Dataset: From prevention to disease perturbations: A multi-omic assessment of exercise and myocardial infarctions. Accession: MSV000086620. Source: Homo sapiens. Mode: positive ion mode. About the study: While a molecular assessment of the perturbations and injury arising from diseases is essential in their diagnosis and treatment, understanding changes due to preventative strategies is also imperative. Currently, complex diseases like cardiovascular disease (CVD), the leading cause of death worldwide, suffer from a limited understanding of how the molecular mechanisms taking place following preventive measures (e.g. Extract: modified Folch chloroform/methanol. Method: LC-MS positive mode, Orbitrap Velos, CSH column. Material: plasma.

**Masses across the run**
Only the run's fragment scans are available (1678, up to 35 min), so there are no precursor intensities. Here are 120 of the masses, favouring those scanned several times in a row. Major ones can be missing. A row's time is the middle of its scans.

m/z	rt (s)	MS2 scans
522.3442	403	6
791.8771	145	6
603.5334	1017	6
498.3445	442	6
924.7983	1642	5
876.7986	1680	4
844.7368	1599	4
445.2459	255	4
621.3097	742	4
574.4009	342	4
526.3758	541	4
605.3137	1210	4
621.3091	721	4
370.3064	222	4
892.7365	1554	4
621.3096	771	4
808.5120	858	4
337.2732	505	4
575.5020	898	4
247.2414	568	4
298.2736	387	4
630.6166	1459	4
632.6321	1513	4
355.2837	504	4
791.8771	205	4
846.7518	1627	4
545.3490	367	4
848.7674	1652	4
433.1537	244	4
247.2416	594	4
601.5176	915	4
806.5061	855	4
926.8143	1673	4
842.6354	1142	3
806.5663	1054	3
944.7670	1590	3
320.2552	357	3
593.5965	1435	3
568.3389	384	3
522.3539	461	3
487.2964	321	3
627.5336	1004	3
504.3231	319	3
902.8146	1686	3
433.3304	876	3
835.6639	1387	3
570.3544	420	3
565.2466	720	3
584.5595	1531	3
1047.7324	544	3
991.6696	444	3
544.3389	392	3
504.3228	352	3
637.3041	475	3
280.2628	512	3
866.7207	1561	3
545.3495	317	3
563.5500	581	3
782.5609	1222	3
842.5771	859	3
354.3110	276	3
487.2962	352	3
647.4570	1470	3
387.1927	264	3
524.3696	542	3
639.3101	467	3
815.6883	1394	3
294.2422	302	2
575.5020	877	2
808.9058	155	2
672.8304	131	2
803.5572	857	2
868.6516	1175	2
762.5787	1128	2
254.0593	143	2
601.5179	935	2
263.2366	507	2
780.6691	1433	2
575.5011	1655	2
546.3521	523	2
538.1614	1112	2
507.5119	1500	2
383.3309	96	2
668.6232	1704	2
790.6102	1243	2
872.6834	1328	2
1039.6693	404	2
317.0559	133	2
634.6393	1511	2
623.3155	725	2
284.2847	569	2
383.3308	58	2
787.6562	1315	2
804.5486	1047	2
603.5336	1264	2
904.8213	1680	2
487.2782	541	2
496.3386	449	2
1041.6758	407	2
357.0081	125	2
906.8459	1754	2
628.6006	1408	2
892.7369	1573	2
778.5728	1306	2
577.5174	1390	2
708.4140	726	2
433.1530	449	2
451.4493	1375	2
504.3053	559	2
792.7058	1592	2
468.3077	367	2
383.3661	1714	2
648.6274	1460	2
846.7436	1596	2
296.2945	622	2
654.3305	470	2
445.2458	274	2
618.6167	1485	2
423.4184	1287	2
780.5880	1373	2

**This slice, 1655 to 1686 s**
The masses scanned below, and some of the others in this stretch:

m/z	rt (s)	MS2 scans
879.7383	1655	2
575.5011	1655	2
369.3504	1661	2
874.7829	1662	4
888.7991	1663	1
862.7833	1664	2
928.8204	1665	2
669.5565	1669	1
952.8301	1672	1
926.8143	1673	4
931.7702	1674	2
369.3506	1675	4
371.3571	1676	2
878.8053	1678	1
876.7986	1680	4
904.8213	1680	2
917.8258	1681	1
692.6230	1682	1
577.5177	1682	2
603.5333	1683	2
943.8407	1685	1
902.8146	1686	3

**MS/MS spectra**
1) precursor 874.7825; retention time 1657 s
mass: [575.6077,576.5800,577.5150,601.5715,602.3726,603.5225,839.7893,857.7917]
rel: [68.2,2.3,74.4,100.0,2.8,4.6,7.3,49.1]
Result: Ion formula probably C55H104NO6+.

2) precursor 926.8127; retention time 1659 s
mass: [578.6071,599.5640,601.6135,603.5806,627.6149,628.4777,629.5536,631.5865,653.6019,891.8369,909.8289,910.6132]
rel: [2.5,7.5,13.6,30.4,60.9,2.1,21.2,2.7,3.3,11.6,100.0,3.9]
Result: Ion formula probably C59H108NO6+.

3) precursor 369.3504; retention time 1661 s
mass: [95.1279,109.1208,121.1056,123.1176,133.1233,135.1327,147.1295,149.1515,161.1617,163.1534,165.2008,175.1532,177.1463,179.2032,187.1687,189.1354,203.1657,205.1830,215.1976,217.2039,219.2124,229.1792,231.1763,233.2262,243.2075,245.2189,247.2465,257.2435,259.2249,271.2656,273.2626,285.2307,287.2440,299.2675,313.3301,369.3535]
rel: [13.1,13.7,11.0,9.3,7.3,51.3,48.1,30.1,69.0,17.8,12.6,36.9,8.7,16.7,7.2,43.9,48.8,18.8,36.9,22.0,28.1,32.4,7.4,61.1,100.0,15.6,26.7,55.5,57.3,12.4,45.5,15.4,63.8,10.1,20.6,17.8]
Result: Ion formula C27H45+; adduct and structure open. A better scan would help confirm this. Some main peaks are unassigned, so the spectrum may be mixed.

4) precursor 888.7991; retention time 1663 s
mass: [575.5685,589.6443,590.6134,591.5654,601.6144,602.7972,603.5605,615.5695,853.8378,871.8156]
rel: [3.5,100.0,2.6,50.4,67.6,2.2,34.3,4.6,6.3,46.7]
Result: Ion formula probably C56H106NO6+.

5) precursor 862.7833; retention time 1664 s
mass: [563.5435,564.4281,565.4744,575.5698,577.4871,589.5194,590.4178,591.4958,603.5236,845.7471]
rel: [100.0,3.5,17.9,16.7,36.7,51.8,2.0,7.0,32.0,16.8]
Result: Ion formula C54H104NO6+; adduct and structure open.

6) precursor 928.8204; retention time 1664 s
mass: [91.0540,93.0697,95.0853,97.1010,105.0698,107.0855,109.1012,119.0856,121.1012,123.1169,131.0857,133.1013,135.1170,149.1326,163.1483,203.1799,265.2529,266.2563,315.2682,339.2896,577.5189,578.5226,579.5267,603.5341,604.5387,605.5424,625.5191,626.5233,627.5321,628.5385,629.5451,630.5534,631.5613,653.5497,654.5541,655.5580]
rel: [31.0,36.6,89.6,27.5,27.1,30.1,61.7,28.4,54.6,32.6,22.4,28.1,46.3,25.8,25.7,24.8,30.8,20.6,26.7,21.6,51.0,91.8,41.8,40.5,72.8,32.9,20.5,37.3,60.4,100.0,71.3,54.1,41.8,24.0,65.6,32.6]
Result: Ion formula C59H108NO6+; adduct and structure open. What was isolated is the M+2 isotope of that ion. Confidence 0.92.

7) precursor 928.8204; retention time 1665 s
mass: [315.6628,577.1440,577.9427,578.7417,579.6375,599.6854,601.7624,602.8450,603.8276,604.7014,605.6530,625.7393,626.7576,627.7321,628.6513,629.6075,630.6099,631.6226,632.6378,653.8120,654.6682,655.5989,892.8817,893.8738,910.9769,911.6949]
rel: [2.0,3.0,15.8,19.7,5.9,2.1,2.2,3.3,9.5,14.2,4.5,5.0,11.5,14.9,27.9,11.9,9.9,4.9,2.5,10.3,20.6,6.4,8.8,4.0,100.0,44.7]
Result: Ion formula probably C59H108NO6+. What was isolated is the M+2 isotope of that ion.

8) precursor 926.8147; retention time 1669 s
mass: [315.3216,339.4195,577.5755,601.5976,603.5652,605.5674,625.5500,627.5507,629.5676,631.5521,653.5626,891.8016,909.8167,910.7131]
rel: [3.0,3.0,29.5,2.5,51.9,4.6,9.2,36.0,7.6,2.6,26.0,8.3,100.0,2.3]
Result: Ion formula probably C59H108NO6+.

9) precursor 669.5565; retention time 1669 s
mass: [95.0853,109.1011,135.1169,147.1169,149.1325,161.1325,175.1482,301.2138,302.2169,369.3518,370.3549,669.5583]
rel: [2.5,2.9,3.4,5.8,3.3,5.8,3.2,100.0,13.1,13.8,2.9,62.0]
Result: A weak lead: CE 18:3, C45H74O2, [M+Na]+. Confidence 0.55.
Peak assignments:
  669.5583 = precursor
  369.3518 = C27H45+
  301.2138 = C18H30NaO2+
  161.1325 = C12H17+
  147.1169 = C11H15+

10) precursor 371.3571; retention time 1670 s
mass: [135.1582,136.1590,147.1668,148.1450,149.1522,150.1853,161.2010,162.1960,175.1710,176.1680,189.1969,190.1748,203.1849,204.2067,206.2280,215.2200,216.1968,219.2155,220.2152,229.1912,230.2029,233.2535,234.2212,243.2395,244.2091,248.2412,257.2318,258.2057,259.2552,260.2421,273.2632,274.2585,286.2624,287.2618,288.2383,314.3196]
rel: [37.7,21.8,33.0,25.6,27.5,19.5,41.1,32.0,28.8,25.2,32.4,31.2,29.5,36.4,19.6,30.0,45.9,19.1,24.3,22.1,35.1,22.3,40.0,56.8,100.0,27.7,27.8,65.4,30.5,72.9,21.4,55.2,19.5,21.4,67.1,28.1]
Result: Ion formula probably C27H45+. What was isolated is the M+2 isotope of that ion.

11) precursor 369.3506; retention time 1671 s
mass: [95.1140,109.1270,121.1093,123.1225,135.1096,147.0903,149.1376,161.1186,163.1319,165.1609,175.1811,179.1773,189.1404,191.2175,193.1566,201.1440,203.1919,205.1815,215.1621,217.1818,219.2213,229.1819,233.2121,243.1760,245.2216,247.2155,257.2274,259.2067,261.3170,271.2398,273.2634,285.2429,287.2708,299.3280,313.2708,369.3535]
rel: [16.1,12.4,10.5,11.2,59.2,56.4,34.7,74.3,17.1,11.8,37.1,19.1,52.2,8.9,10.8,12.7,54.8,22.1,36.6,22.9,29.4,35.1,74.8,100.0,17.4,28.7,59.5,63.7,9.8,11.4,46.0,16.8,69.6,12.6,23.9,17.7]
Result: Ion formula probably C27H45+. A better scan would help confirm this. Some main peaks are unassigned, so the spectrum may be mixed.

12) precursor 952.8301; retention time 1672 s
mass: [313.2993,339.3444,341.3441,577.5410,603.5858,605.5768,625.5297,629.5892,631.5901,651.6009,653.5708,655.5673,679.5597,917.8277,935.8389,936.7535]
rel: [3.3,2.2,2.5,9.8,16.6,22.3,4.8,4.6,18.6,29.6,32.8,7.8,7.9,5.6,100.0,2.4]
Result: Ion formula C61H110NO6+; adduct and structure open.

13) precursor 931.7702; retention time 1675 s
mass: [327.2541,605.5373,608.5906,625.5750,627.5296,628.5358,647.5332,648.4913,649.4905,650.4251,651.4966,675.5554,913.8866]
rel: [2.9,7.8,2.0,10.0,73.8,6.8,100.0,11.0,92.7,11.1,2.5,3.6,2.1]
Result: Ion formula C59H104NaO6+; adduct and structure open. A better scan would help confirm this.

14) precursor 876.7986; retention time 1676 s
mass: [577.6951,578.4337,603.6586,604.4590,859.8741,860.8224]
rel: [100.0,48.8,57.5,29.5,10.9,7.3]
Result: Ion formula C55H106NO6+; adduct and structure open. A better scan would help confirm this. Some main peaks are unassigned, so the spectrum may be mixed.

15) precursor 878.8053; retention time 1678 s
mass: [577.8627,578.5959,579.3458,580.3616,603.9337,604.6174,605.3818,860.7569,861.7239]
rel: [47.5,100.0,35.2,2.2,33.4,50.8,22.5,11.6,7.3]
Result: Ion formula probably C55H106NO6+. What was isolated is the M+2 isotope of that ion.

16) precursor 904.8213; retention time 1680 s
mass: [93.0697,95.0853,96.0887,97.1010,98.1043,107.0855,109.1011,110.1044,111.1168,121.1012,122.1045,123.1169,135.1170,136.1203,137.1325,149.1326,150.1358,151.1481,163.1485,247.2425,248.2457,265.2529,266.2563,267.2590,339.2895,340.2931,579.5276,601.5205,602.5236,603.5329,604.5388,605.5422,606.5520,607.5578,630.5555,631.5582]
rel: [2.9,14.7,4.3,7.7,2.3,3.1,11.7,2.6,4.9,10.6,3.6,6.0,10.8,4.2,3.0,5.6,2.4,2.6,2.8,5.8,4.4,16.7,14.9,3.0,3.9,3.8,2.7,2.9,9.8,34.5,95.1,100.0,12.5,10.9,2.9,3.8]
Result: Ion formula probably C57H108NO6+. What was isolated is the M+2 isotope of that ion.

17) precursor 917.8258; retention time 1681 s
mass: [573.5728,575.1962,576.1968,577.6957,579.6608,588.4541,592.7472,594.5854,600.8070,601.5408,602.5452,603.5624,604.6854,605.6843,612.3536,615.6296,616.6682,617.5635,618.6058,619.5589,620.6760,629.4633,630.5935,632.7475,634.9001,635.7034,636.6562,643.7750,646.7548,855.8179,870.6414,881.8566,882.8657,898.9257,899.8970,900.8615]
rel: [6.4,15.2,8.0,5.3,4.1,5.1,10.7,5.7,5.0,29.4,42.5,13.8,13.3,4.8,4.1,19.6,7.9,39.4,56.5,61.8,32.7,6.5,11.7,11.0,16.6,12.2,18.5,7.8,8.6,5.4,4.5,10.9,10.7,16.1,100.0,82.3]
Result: Ion formula probably C57H109N2O6+. A better scan would help confirm this.

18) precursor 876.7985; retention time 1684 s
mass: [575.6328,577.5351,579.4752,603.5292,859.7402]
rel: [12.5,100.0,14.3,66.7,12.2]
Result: Ion formula probably C55H106NO6+. A better scan would help confirm this.

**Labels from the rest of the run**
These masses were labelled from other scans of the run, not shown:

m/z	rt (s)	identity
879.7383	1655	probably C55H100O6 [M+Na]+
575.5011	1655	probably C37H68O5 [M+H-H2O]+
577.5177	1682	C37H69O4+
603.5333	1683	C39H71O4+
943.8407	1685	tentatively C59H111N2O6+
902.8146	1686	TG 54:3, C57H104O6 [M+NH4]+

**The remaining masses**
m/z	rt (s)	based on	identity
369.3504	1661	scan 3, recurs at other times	probably C27H45+ (the spectrum may be mixed) (perhaps background, or a peak's tail)
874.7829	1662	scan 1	tentatively C55H104NO6+
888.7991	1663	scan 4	tentatively C56H106NO6+
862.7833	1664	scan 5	probably C54H104NO6+
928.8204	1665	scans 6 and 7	perhaps an isotope peak of C59H108NO6+
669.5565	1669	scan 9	tentatively CE 18:3, C45H74O2 [M+Na]+
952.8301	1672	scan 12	probably C61H110NO6+
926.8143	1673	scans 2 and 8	tentatively C59H108NO6+
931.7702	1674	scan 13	probably C59H104NaO6+
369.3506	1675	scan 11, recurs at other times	tentatively C27H45+ (the spectrum may be mixed) (perhaps background, or a peak's tail)
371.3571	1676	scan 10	perhaps an isotope peak of C27H45+
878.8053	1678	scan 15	perhaps an isotope peak of C55H106NO6+
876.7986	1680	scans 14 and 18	probably C55H106NO6+ (the spectrum may be mixed)
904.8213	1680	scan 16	perhaps an isotope peak of C57H108NO6+
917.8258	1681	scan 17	tentatively C57H109N2O6+
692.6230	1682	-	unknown